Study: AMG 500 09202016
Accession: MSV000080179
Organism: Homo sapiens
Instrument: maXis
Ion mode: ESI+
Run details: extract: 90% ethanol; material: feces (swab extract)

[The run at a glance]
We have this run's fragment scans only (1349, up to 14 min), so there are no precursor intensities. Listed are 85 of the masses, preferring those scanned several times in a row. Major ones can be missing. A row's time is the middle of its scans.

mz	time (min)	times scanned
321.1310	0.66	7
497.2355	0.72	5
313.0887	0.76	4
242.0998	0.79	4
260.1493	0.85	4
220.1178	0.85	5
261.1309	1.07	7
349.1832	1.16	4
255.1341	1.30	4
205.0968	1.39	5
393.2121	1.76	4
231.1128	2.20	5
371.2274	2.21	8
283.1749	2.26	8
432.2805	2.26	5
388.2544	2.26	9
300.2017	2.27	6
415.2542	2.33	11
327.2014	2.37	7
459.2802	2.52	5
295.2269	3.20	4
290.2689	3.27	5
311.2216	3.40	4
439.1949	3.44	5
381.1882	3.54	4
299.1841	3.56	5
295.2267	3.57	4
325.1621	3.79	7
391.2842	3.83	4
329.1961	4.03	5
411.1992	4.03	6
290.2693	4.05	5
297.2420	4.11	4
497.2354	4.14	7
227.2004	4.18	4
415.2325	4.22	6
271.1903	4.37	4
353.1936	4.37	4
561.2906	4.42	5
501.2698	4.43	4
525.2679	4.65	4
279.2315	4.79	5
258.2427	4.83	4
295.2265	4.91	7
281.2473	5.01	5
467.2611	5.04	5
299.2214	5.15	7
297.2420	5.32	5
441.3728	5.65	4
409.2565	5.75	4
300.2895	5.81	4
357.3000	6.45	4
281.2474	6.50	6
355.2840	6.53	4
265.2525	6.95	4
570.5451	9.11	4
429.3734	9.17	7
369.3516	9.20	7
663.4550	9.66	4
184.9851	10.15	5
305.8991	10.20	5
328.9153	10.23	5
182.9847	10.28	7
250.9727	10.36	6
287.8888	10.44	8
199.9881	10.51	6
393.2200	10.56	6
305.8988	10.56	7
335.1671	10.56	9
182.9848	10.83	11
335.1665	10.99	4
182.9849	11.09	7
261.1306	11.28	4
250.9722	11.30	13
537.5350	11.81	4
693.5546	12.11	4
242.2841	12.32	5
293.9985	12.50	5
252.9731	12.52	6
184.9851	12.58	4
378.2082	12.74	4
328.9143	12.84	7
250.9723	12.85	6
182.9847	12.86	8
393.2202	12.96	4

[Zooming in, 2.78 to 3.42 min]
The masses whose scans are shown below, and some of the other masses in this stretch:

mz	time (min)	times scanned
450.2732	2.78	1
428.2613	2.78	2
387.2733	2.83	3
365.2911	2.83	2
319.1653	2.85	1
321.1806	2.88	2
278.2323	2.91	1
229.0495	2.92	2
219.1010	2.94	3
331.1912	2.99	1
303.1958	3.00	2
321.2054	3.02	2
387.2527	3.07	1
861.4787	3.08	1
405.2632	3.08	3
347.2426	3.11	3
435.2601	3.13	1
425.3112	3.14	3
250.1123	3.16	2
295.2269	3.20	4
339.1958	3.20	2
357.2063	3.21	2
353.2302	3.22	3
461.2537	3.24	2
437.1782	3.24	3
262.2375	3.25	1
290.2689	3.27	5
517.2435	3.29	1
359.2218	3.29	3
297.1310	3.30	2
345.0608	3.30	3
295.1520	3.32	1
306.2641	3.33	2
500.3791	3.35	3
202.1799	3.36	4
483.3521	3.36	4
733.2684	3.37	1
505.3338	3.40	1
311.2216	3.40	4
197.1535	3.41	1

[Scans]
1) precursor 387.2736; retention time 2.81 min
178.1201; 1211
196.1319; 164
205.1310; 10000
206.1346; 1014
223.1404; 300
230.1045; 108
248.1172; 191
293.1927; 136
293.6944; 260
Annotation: The ion is C20H36N4NaO2+.
Peak assignments:
- 178.1201 C9H17NNaO+
- 205.1310 C10H18N2NaO+

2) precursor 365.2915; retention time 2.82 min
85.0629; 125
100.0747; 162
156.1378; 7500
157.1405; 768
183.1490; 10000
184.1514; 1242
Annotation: The ion is C20H37N4O2+.
Peak assignments:
- 156.1378 C9H18NO+
- 183.1490 C10H19N2O+

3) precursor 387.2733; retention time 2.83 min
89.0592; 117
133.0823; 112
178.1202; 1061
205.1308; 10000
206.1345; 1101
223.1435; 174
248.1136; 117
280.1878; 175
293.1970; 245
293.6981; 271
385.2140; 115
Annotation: The ion is C20H36N4NaO2+.
Peak assignments:
- 205.1308 C10H18N2NaO+

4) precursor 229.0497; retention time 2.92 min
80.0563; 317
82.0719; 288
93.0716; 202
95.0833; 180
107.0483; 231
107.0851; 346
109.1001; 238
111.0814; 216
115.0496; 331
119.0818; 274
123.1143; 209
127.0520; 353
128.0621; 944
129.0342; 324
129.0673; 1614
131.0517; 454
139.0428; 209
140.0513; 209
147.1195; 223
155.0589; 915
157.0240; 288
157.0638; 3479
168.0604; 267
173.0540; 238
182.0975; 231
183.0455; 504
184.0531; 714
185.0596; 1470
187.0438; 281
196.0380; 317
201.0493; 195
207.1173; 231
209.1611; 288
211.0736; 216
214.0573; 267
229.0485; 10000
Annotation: The ion is C13H9O4+.
Peak assignments:
- 128.0621 C10H8+•
- 157.0638 C11H9O+
- 185.0596 C12H9O2+
- 229.0485 C13H9O4+ precursor
Candidates for C13H8O4 [M+H]+, with the chance of each:
- Urolithin, O=c1oc2cc(O)ccc2c2ccc(O)cc12 (46%)
- 4-methylpyrano[2,3-f]chromene-2,10-dione, Cc1cc(=O)oc2c1ccc1occc(=O)c12 (11%)
- none of these (43%)

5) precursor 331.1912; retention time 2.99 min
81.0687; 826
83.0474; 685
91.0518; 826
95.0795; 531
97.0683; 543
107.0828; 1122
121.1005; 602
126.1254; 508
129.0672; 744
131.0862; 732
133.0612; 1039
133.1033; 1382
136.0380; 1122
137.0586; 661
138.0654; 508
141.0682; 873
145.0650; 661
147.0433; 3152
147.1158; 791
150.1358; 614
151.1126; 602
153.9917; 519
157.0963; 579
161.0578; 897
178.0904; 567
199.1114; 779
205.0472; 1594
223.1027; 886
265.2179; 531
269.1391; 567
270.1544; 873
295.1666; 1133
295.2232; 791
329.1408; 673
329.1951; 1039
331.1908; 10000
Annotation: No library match. Formula: undetermined. Small ions: 147.1158 C11H15+, 138.0654 C6H8N3O+, 121.1005 C9H13+.

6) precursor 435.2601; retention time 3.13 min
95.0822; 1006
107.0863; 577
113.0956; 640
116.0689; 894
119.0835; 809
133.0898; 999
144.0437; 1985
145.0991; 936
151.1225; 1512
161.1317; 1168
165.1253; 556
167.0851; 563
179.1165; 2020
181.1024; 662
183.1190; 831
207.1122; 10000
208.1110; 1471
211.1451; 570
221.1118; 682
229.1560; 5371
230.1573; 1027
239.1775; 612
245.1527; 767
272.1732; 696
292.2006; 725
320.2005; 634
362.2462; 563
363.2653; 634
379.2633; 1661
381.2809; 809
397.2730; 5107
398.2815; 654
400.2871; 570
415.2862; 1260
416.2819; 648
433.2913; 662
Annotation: Best ion formula, uncertain: C22H35N4O5+.
Peak assignments:
- 113.0956 C7H13O+
- 144.0437 C9H6NO+
- 151.1225 C9H15N2+
- 161.1317 C12H17+
- 167.0851 C13H11+
- 179.1165 C10H15N2O+
- 207.1122 C11H15N2O2+
- 208.1110 C15H14N+
- 221.1118 C8H17N2O5+
- 229.1560 C14H19N3+•
- 239.1775 C18H23+
- 245.1527 C16H21O2+
- 292.2006 C16H26N3O2+

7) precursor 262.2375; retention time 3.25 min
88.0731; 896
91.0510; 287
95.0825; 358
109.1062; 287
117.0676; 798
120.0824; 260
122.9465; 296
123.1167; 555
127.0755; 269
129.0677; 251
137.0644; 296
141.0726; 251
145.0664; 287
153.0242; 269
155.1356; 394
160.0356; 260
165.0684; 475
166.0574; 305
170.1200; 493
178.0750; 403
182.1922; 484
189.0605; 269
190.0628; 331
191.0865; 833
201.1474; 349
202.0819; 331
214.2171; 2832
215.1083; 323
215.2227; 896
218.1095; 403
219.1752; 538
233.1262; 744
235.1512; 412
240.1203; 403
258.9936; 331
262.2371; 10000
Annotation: Best ion formula, uncertain: C14H32NO3+. This scan alone may not settle the call.

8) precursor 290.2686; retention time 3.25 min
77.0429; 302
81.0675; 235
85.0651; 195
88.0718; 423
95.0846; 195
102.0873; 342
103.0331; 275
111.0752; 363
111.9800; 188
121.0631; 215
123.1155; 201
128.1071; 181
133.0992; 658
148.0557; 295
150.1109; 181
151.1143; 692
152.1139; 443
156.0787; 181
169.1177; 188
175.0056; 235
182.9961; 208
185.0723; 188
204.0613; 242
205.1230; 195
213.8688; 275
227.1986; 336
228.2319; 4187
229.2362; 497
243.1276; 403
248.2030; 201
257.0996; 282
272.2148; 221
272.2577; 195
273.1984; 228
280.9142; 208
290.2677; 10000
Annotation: Best ion formula, uncertain: C16H36NO3+.
Peak assignments:
- 85.0651 C5H9O+
- 95.0846 C7H11+
- 123.1155 C9H15+
- 128.1071 C7H14NO+
- 150.1109 C6H16NO3+
- 227.1986 C14H27O2+
- 228.2319 C14H30NO+
- 272.2577 C16H34NO2+
- 290.2677 C16H36NO3+ precursor

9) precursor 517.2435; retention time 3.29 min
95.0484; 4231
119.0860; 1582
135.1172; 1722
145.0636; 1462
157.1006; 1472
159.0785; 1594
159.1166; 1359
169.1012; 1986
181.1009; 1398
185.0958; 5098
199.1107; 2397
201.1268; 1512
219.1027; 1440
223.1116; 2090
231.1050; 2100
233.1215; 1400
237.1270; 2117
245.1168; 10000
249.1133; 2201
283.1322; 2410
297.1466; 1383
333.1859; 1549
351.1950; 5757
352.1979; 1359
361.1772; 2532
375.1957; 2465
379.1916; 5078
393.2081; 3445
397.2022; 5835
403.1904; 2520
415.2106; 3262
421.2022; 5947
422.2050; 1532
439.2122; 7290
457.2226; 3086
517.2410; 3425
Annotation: C28H37O9+; most likely C28H36O9 as [M+H]+. No structure assigned.

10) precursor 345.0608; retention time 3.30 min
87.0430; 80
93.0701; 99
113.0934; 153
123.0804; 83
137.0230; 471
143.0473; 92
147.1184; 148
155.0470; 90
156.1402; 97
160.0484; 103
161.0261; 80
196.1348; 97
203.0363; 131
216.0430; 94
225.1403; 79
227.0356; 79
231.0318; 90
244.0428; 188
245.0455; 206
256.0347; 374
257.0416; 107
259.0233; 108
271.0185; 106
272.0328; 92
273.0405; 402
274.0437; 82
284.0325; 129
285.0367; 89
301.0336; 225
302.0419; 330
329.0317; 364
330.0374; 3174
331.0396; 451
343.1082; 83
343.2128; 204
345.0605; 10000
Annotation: Best ion formula, uncertain: C17H13O8+. This scan alone may not settle the call.

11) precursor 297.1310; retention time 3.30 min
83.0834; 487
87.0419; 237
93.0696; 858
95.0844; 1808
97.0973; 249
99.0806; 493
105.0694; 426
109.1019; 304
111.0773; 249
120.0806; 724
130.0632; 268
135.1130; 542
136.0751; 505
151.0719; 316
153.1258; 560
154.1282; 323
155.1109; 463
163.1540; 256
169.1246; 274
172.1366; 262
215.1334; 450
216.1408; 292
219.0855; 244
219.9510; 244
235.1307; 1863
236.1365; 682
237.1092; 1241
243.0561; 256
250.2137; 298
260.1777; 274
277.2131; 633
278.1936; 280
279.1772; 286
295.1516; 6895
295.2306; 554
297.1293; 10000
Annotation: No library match. Formula: undetermined. Losses from the precursor: C2H4O2 to 237.1092. Small ions: 136.0751 C8H10NO+, 120.0806 C8H10N+, 105.0694 C8H9+, 99.0806 C6H11O+, 93.0696 C7H9+.

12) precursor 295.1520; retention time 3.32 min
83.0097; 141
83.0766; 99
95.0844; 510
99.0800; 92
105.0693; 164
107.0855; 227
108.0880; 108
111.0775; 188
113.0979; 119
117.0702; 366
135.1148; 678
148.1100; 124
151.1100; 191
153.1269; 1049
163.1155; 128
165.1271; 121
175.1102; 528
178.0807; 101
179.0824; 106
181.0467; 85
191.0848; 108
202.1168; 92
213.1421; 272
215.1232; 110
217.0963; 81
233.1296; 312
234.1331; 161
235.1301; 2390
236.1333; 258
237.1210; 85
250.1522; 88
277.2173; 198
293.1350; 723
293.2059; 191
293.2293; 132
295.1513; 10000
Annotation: Best ion formula, uncertain: C14H24NaO5+.
Peak assignments:
- 83.0097 C2H4NaO2+
- 95.0844 C7H11+
- 105.0693 C8H9+
- 107.0855 C8H11+
- 111.0775 C5H12NaO+
- 117.0702 C9H9+
- 151.1100 C10H15O+
- 153.1269 C10H17O+
- 165.1271 C11H17O+
- 175.1102 C12H15O+
- 235.1301 C12H20NaO3+
- 295.1513 C14H24NaO5+ precursor
Candidates for C14H24O5 [M+Na]+, with the chance of each:
- CC(=O)OC1CC(C(C)(C)O)C(OC(C)=O)CC1C (19%)
- none of these (81%)

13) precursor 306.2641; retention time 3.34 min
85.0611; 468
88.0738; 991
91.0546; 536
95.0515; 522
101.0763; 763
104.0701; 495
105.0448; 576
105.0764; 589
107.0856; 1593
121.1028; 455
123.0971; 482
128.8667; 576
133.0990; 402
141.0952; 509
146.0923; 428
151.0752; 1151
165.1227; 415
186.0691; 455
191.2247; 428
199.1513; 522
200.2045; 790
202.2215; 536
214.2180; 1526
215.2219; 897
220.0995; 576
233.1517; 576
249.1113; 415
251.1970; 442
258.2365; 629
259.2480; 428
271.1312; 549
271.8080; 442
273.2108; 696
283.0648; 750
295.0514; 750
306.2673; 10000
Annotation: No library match. Formula: undetermined. Small ions: 105.0448 C6H5N2+, 104.0701 C4H10NO2+.

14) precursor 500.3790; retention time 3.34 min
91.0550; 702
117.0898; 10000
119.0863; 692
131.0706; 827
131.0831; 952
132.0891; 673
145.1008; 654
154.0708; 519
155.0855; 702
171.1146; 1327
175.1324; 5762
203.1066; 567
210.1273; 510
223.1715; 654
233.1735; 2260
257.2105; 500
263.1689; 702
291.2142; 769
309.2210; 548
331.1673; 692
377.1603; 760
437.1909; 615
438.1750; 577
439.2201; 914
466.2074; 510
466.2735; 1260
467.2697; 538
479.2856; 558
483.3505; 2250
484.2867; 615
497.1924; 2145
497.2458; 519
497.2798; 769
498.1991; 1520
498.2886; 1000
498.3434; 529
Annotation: [M+NH4]+ of C24H50O9; best candidate, uncertain: PPG (8), CC(O)COC(C)COC(C)COC(C)COC(C)COC(C)COC(C)COC(C)CO. Likely class: Organooxygen compounds.
Peak assignments:
- 117.0898 C6H13O2+
- 131.0706 C6H11O3+
- 145.1008 C11H13+
- 154.0708 C4H12NO5+
- 155.0855 C12H11+
- 175.1324 C9H19O3+
- 203.1066 C13H15O2+
- 210.1273 C15H16N+
- 233.1735 C12H25O4+
- 257.2105 C15H29O3+
- 483.3505 C24H51O9+
Candidates for C24H50O9 [M+NH4]+, with the chance of each:
- PPG (8), CC(O)COC(C)COC(C)COC(C)COC(C)COC(C)COC(C)COC(C)CO (63%)
- none of these (37%)

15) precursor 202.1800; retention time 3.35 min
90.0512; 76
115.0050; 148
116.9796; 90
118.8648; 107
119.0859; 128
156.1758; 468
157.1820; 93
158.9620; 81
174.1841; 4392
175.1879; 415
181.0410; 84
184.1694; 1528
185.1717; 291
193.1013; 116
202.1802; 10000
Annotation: C11H24NO2+; most likely C11H23NO2 as [M+H]+. No structure assigned. This scan alone may not settle the call.
Peak assignments:
- 174.1841 C10H24NO+
- 184.1694 C11H22NO+
- 202.1802 C11H24NO2+ precursor

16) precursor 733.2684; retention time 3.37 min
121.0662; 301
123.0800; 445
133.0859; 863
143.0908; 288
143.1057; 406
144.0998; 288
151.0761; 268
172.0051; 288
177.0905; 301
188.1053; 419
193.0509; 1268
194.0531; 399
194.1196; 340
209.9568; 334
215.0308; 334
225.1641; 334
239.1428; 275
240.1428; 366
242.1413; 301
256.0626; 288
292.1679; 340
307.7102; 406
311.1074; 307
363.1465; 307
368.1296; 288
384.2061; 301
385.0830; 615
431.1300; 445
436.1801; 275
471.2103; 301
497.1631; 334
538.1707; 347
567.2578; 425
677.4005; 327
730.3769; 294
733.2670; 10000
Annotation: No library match. Formula: undetermined. Small ions: 133.0859 C6H13O3+, 123.0800 C8H11O+. Possible markers: 133.0859 (polyethylene glycol unit).

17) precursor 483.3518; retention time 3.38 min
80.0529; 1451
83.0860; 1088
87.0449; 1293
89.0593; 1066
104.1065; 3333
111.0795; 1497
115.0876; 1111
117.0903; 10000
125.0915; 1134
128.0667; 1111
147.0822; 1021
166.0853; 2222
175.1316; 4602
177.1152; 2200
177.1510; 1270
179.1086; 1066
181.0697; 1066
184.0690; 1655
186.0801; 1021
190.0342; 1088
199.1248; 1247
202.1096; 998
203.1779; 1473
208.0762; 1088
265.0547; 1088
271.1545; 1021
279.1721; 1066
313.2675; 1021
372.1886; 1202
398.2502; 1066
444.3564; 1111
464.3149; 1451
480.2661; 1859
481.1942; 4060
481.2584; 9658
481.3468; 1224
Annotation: Appears at about the same time as scan 14, and the two masses fit one molecule, C24H50O9, as [M+NH4]+ there and [M+H]+ here. [M+H]+ of C24H50O9; probably PPG (8), CC(O)COC(C)COC(C)COC(C)COC(C)COC(C)COC(C)COC(C)CO or a near isomer. Some main peaks are unassigned, so the spectrum may be mixed.

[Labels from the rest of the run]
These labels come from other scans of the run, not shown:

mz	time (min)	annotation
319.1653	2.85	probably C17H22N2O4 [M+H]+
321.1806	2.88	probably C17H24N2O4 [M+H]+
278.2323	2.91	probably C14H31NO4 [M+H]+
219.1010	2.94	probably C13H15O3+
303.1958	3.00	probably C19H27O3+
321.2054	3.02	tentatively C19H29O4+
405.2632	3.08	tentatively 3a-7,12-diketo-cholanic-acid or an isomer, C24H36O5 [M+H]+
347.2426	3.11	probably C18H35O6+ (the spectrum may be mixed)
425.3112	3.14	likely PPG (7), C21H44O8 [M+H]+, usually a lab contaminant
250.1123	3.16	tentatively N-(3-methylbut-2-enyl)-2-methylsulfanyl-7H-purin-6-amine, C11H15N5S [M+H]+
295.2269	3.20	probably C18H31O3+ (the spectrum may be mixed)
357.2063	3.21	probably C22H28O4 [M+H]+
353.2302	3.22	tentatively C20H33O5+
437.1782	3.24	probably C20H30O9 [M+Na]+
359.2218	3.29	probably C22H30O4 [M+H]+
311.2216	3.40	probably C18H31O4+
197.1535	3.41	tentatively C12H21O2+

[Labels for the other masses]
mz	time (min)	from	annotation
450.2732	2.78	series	probably an ethoxylated polymer, in a series 44.026 Da apart in neutral mass
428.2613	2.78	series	probably an ethoxylated polymer, in a series 44.026 Da apart in neutral mass
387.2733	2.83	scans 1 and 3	C20H36N4NaO2+
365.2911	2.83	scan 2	C20H37N4O2+
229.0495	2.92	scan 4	C13H9O4+
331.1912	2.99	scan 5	not assigned
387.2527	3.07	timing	probably [M+H-H2O]+ of the molecule that gives 405.2632 (tentatively 3a-7,12-diketo-cholanic-acid or an isomer)
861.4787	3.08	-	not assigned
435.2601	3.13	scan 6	tentatively C22H35N4O5+
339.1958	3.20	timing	probably [M+H-H2O]+ of the molecule that gives 357.2063 (C22H28O4)
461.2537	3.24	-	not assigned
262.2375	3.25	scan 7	tentatively C14H32NO3+
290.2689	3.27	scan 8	tentatively C16H36NO3+
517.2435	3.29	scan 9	probably C28H36O9 [M+H]+
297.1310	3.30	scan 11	not assigned
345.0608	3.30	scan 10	tentatively C17H13O8+
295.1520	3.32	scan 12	tentatively C14H24NaO5+
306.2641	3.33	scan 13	not assigned
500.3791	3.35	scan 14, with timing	probably [M+NH4]+ of the molecule that gives 483.3521 (likely PPG (8) or an isomer), usually a lab contaminant
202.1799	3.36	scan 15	probably C11H23NO2 [M+H]+
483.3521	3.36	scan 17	likely PPG (8) or an isomer, C24H50O9 [M+H]+ (the spectrum may be mixed), usually a lab contaminant
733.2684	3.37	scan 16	not assigned
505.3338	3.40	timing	probably [M+Na]+ of the molecule that gives 483.3521 (likely PPG (8) or an isomer), usually a lab contaminant

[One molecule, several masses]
- At 3.08 min, 2 masses probably come from one molecule, tentatively 3a-7,12-diketo-cholanic-acid or an isomer (C24H36O5): 405.2632 [M+H]+ and 387.2527 [M+H-H2O]+.
- At 3.21 min, 2 masses probably come from one molecule, C22H28O4: 357.2063 [M+H]+ and 339.1958 [M+H-H2O]+.
- At 3.36 min, 3 masses probably come from one molecule, likely PPG (8) or an isomer (C24H50O9), usually a lab contaminant: 483.3521 [M+H]+, 505.3338 [M+Na]+ and 500.3791 [M+NH4]+.